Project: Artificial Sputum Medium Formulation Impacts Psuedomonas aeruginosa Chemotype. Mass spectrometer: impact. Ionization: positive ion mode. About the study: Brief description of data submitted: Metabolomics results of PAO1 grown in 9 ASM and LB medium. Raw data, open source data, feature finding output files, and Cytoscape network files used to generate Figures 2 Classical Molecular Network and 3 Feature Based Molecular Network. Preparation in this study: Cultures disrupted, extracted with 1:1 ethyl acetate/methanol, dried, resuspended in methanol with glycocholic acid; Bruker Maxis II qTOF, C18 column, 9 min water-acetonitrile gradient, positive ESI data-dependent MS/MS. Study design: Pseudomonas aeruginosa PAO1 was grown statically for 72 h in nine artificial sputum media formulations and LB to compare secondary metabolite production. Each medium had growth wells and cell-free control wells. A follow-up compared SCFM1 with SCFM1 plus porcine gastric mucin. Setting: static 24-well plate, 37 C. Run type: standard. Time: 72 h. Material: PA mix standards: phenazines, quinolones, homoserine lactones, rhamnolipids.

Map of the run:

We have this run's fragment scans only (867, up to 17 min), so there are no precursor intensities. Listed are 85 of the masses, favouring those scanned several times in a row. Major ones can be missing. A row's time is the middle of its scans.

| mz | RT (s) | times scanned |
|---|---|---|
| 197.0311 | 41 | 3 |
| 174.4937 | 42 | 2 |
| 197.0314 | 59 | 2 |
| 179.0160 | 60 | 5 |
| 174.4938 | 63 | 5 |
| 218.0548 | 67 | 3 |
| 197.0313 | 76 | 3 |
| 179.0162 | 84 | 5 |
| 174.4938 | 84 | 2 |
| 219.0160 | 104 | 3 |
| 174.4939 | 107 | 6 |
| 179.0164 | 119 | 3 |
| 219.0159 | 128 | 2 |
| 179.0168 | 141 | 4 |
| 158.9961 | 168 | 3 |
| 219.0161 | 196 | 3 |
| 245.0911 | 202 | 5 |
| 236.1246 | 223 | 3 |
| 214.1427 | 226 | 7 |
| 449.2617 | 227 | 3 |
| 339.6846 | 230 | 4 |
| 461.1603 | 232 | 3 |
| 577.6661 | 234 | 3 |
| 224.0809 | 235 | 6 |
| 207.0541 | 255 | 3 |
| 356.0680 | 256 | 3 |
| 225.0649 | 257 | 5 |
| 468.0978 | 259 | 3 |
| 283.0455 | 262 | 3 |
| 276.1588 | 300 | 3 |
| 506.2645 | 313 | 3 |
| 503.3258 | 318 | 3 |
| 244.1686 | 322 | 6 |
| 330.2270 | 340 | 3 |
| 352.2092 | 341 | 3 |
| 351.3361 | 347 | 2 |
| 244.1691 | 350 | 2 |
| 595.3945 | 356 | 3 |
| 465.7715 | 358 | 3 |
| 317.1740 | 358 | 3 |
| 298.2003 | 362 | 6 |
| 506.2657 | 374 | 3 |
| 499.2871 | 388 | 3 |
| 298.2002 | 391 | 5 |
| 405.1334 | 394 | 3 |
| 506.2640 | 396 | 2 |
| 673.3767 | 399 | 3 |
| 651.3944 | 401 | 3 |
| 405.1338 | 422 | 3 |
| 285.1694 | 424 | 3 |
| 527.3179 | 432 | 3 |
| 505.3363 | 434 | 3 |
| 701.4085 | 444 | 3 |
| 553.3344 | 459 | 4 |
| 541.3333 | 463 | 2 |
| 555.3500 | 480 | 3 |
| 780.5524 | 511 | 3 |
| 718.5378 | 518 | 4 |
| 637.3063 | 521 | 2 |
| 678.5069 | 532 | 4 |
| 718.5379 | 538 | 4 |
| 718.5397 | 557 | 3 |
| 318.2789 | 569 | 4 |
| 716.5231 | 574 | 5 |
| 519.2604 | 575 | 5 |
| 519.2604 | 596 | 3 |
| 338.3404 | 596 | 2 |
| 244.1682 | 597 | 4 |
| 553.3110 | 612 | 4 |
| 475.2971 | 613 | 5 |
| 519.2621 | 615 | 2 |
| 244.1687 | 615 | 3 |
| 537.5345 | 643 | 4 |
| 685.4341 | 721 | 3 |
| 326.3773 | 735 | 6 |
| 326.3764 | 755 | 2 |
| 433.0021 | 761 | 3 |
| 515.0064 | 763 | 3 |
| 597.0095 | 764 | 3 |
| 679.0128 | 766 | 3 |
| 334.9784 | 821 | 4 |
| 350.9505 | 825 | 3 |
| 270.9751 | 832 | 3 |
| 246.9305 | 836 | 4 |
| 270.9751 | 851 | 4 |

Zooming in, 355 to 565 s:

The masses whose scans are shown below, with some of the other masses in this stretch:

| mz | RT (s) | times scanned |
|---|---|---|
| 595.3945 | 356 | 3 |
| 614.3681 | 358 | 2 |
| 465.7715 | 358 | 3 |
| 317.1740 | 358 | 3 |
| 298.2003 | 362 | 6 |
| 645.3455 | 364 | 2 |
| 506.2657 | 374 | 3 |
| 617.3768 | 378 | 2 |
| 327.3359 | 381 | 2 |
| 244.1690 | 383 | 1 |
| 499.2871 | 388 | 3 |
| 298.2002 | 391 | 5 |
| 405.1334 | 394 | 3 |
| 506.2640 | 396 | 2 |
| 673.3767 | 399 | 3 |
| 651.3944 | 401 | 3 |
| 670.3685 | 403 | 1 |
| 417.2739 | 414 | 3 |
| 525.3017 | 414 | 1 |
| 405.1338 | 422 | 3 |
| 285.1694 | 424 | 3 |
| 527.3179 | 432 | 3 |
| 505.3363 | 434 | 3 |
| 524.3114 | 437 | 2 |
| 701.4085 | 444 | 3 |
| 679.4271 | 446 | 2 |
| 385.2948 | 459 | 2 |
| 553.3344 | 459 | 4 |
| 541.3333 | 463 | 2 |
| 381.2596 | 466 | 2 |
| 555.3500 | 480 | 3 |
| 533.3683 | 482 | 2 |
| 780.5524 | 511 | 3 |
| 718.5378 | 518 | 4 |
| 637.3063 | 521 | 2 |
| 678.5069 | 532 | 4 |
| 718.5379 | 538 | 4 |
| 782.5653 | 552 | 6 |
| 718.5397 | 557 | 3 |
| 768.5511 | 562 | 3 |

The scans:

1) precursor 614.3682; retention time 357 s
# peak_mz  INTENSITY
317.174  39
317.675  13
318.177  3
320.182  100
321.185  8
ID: Formula candidates: C32H56NO8S+, score 0.11. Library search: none.

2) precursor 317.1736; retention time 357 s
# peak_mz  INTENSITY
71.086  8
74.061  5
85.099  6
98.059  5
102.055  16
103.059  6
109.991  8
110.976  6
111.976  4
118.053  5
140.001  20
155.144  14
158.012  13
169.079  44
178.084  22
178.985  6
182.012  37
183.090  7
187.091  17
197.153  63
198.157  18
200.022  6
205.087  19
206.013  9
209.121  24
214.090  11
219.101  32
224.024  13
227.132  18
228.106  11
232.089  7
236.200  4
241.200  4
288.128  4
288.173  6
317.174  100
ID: No confident formula. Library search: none.

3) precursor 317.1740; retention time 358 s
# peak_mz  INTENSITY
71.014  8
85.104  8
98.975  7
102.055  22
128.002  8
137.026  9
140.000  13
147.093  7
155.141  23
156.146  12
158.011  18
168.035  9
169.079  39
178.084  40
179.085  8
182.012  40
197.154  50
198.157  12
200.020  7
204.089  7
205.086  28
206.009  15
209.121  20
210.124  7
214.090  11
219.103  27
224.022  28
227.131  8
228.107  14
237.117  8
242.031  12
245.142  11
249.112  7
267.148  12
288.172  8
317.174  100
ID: Precursor loses C5H8 to 249.112. No confident formula. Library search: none.

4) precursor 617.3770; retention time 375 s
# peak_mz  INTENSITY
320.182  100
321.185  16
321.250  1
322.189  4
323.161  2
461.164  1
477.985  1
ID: Likely 3-oxo-C12 homoserine lactone, CCCCCCCCCC(=O)CC(=O)NC1CCOC1=O (C16H27NO4, [2M+Na]+). This ion alone may not settle the call.

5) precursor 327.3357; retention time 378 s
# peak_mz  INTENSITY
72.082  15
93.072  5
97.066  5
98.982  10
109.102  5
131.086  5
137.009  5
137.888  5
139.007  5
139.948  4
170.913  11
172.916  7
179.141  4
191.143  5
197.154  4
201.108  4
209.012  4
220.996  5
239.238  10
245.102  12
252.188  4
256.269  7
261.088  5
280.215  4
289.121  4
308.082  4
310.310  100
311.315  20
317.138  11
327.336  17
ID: Likely formula C20H42N2O ([M+H]+, ion C20H43N2O+).
Ranked candidates for C20H42N2O [M+H]+:
0.15 N-(2-aminoethyl)octadecanamide, CCCCCCCCCCCCCCCCCC(=O)NCCN
0.04 palmitoylputrescine, CCCCCCCCCCCCCCCC(=O)NCCCCN
0.03 4-amino-N-hexadecylbutanamide, CCCCCCCCCCCCCCCCNC(=O)CCCN
0.78 not listed
Peaks:
109.102 C8H13+
310.310 C20H40NO+ (loss of NH3)
327.336 precursor

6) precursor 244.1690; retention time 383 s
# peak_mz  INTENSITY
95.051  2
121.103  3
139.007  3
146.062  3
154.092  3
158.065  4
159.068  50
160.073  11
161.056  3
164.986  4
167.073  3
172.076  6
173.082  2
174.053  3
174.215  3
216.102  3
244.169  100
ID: Best ion formula, uncertain: C16H22NO+. Possibly formed in the source.
Peaks:
159.068 C10H9NO+•
172.076 C11H10NO+ (loss of C5H12)
244.169 precursor

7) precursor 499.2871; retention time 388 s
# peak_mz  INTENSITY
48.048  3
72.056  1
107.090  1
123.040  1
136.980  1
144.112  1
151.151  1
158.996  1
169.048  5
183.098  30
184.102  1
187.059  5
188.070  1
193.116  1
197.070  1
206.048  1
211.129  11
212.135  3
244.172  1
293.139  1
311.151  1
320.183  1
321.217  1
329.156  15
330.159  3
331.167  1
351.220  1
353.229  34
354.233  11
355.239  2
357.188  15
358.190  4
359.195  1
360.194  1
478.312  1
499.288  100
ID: Tentatively CCCCCCCC(CC(=O)O)OC(=O)CC(CCCCC)OC1OC(C)C(O)C(O)C1O or a related isomer (C24H44O9, [M+Na]+).
Ranked candidates for C24H44O9 [M+Na]+:
0.14 CCCCCCCC(CC(=O)O)OC(=O)CC(CCCCC)OC1OC(C)C(O)C(O)C1O
0.05 CCCCCCCC(CC(=O)OC(CCCCC)CC(=O)O)OC1OC(C)C(O)C(O)C1O (in silico)
0.81 not listed
Peaks:
169.048 C8H9O4+
183.098 C8H16NaO3+
187.059 C8H11O5+
211.129 C10H20NaO3+
353.229 C18H34NaO5+
499.288 precursor

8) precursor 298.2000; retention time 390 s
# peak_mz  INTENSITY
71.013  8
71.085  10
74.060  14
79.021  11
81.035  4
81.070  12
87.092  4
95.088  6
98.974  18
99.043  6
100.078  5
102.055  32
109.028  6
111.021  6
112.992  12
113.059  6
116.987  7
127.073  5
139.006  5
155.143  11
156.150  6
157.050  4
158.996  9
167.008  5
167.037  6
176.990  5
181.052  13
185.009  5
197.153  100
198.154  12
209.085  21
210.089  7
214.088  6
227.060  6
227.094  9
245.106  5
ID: Tentatively 3-oxo-C12 homoserine lactone, CCCCCCCCCC(=O)CC(=O)NC1CCOC1=O (C16H27NO4, [M+H]+). Class: Carboxylic acids and derivatives.
Ranked candidates for C16H27NO4 [M+H]+:
0.58 3-oxo-C12 homoserine lactone, CCCCCCCCCC(=O)CC(=O)NC1CCOC1=O
0.04 4-oxo-N-[(3S)-2-oxooxolan-3-yl]dodecanamide, CCCCCCCCC(=O)CCC(=O)NC1CCOC1=O
0.03 5-oxo-N-[(3S)-2-oxooxolan-3-yl]dodecanamide, CCCCCCCC(=O)CCCC(=O)NC1CCOC1=O
0.35 not listed
Peaks:
71.085 C5H11+
74.060 C3H8NO+
81.070 C6H9+
99.043 C5H7O2+
102.055 C4H8NO2+
109.028 C6H5O2+
113.059 C6H9O2+
155.143 C10H19O+
197.153 C12H21O2+

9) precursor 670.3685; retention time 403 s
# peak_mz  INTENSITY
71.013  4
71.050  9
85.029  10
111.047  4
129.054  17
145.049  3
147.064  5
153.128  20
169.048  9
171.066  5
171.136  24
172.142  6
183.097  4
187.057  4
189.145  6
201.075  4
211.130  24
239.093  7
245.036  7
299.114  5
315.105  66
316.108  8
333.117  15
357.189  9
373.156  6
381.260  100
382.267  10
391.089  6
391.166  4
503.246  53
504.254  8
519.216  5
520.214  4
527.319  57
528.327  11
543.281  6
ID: No confident formula. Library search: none.

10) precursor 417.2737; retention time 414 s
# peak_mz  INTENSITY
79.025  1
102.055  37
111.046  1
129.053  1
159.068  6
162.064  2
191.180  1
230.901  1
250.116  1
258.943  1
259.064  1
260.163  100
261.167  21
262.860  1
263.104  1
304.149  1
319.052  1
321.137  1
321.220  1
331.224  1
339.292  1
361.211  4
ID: Formula candidates: C24H37N2O4+, score 0.18. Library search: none.

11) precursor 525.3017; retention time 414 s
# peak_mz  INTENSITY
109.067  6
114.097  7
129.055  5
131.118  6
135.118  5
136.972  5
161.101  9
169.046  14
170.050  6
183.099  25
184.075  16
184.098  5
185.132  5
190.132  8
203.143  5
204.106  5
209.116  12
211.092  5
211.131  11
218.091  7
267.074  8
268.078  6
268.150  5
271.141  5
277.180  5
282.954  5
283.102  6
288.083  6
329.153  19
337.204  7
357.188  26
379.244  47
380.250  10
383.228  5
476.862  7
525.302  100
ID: Precursor loses C6H10O4 to 379.244. No confident formula. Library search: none.

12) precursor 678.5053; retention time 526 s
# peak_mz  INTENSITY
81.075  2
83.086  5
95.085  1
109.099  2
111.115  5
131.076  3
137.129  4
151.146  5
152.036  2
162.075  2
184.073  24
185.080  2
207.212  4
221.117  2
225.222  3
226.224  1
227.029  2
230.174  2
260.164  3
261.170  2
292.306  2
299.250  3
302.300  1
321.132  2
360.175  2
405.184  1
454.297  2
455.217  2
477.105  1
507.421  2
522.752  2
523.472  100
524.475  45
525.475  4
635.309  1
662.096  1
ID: Likely formula C36H72NO8P ([M+H]+, ion C36H73NO8P+). Class: Glycerophospholipids.
Ranked candidates for C36H72NO8P [M+H]+:
0.09 CCCCCCCCCCCCCCC(=O)OCC(COP(=O)(O)OCCNC)OC(=O)CCCCCCCCCCCCCC
0.06 CCCCCCCCCCCCCCC(=O)OCC(COP(=O)(O)OCCCN)OC(=O)CCCCCCCCCCCCCC
0.85 not listed
Peaks:
83.086 C6H11+
184.073 C5H15NO4P+
523.472 C33H63O4+

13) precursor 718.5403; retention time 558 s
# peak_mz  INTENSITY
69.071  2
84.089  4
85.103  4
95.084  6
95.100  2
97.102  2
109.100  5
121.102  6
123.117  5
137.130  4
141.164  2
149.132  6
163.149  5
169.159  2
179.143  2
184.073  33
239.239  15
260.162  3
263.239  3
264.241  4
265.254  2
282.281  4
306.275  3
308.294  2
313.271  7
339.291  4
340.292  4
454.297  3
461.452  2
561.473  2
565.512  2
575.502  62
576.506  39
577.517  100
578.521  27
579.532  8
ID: Ion formula C39H77NO8P+; adduct and structure open. Class: Glycerophospholipids.
Peaks:
109.100 C8H13+
123.117 C9H15+
149.132 C11H17+
184.073 C5H15NO4P+
313.271 C19H37O3+
575.502 C37H67O4+
576.506 C33H71NO4P+
577.517 C37H69O4+
579.532 C37H71O4+

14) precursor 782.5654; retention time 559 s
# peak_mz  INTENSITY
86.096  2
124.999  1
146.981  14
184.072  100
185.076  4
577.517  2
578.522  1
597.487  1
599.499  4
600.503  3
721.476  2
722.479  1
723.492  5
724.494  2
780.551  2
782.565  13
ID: Ion formula C42H82NNaO8P+; adduct and structure open. Class: Glycerophospholipids.
Peaks:
146.981 C2H5NaO4P+
723.492 C39H73NaO8P+ (loss of C3H9N)
782.565 precursor

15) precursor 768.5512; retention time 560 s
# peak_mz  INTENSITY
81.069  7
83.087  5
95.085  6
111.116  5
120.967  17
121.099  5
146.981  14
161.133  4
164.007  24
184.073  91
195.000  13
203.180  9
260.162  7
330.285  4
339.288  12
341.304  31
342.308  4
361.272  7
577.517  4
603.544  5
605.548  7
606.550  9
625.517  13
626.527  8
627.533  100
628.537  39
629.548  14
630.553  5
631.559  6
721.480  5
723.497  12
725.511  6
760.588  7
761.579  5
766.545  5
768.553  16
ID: Ion formula C43H79NO8P+; adduct and structure open.
Peaks:
81.069 C6H9+
95.085 C7H11+
111.116 C8H15+
184.073 C5H15NO4P+
260.162 C16H22NO2+
339.288 C21H39O3+
341.304 C21H41O3+
361.272 C23H37O3+
577.517 C37H69O4+
605.548 C39H73O4+
625.517 C41H69O4+
626.527 C37H73NO4P+
627.533 C41H71O4+
629.548 C41H73O4+
631.559 C41H75O4+
725.511 C41H74O8P+ (loss of C2H5N)

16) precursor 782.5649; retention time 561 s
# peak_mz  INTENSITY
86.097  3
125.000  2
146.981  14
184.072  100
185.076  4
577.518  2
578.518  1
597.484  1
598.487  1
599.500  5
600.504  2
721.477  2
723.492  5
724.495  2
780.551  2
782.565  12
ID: Ion formula C42H82NNaO8P+; adduct and structure open.
Peaks:
146.981 C2H5NaO4P+
723.492 C39H73NaO8P+ (loss of C3H9N)
782.565 precursor

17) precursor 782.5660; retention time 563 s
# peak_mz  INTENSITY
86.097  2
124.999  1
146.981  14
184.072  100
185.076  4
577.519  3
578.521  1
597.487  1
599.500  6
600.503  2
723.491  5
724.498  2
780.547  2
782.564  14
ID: Ion formula C42H82NNaO8P+; adduct and structure open. Class: Glycerophospholipids.
Peaks:
146.981 C2H5NaO4P+
723.491 C39H73NaO8P+ (loss of C3H9N)
782.564 precursor

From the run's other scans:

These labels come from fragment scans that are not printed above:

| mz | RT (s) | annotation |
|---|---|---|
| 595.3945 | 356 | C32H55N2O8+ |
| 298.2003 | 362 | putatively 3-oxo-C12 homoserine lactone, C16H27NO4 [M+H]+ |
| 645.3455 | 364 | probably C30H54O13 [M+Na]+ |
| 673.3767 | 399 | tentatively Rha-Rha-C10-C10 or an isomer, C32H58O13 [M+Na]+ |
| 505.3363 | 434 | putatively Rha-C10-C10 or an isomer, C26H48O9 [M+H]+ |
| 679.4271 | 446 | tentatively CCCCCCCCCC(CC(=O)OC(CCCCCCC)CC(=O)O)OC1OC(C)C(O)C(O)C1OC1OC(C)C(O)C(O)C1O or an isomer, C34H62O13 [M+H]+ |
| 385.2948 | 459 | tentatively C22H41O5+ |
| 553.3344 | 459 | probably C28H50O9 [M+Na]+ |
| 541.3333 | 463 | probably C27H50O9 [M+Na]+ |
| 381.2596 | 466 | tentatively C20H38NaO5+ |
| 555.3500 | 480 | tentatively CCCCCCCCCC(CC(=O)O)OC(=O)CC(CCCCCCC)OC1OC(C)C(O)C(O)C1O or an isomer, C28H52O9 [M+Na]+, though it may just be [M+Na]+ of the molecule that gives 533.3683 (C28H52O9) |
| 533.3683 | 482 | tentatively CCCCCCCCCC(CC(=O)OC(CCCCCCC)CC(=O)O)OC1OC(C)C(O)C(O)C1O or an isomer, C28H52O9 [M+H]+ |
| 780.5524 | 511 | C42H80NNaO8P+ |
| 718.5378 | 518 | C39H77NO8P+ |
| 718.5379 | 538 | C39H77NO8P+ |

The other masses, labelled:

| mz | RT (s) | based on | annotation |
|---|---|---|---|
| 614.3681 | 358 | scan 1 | unlabelled |
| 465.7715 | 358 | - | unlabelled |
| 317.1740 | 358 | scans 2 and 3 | unlabelled |
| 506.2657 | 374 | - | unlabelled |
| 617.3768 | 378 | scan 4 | likely 3-oxo-C12 homoserine lactone, C16H27NO4 [2M+Na]+ |
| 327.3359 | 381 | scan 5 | probably C20H42N2O [M+H]+ |
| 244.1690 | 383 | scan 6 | tentatively C16H22NO+ |
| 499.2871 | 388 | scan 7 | tentatively CCCCCCCC(CC(=O)O)OC(=O)CC(CCCCC)OC1OC(C)C(O)C(O)C1O or an isomer, C24H44O9 [M+Na]+ |
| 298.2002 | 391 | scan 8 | tentatively 3-oxo-C12 homoserine lactone, C16H27NO4 [M+H]+ |
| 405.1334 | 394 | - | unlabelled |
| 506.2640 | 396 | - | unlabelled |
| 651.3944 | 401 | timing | probably [M+H]+ of the molecule that gives 673.3767 (tentatively Rha-Rha-C10-C10 or an isomer) |
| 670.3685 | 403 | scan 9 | unlabelled |
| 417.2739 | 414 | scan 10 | unlabelled |
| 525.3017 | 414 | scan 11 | unlabelled |
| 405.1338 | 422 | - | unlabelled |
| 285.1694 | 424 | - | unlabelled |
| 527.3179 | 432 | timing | probably [M+Na]+ of the molecule that gives 505.3363 (putatively Rha-C10-C10 or an isomer) |
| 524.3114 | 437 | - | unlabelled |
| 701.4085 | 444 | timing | probably [M+Na]+ of the molecule that gives 679.4271 (C34H62O13) |
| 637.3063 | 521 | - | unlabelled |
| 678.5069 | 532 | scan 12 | probably C36H72NO8P [M+H]+ |
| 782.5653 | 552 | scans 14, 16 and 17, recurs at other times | C42H82NNaO8P+ (perhaps background, or a peak's tail) |
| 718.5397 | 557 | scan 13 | C39H77NO8P+ |
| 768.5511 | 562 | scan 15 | C43H79NO8P+ |

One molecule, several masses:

- At 399 s, 2 masses probably come from one molecule, tentatively Rha-Rha-C10-C10 or an isomer (C32H58O13): 673.3767 [M+Na]+ and 651.3944 [M+H]+.
- At 434 s, 2 masses probably come from one molecule, putatively Rha-C10-C10 or an isomer (C26H48O9): 505.3363 [M+H]+ and 527.3179 [M+Na]+.
- At 446 s, 2 masses probably come from one molecule, tentatively CCCCCCCCCC(CC(=O)OC(CCCCCCC)CC(=O)O)OC1OC(C)C(O)C(O)C1OC1OC(C)C(O)C(O)C1O or an isomer (C34H62O13): 679.4271 [M+H]+ and 701.4085 [M+Na]+.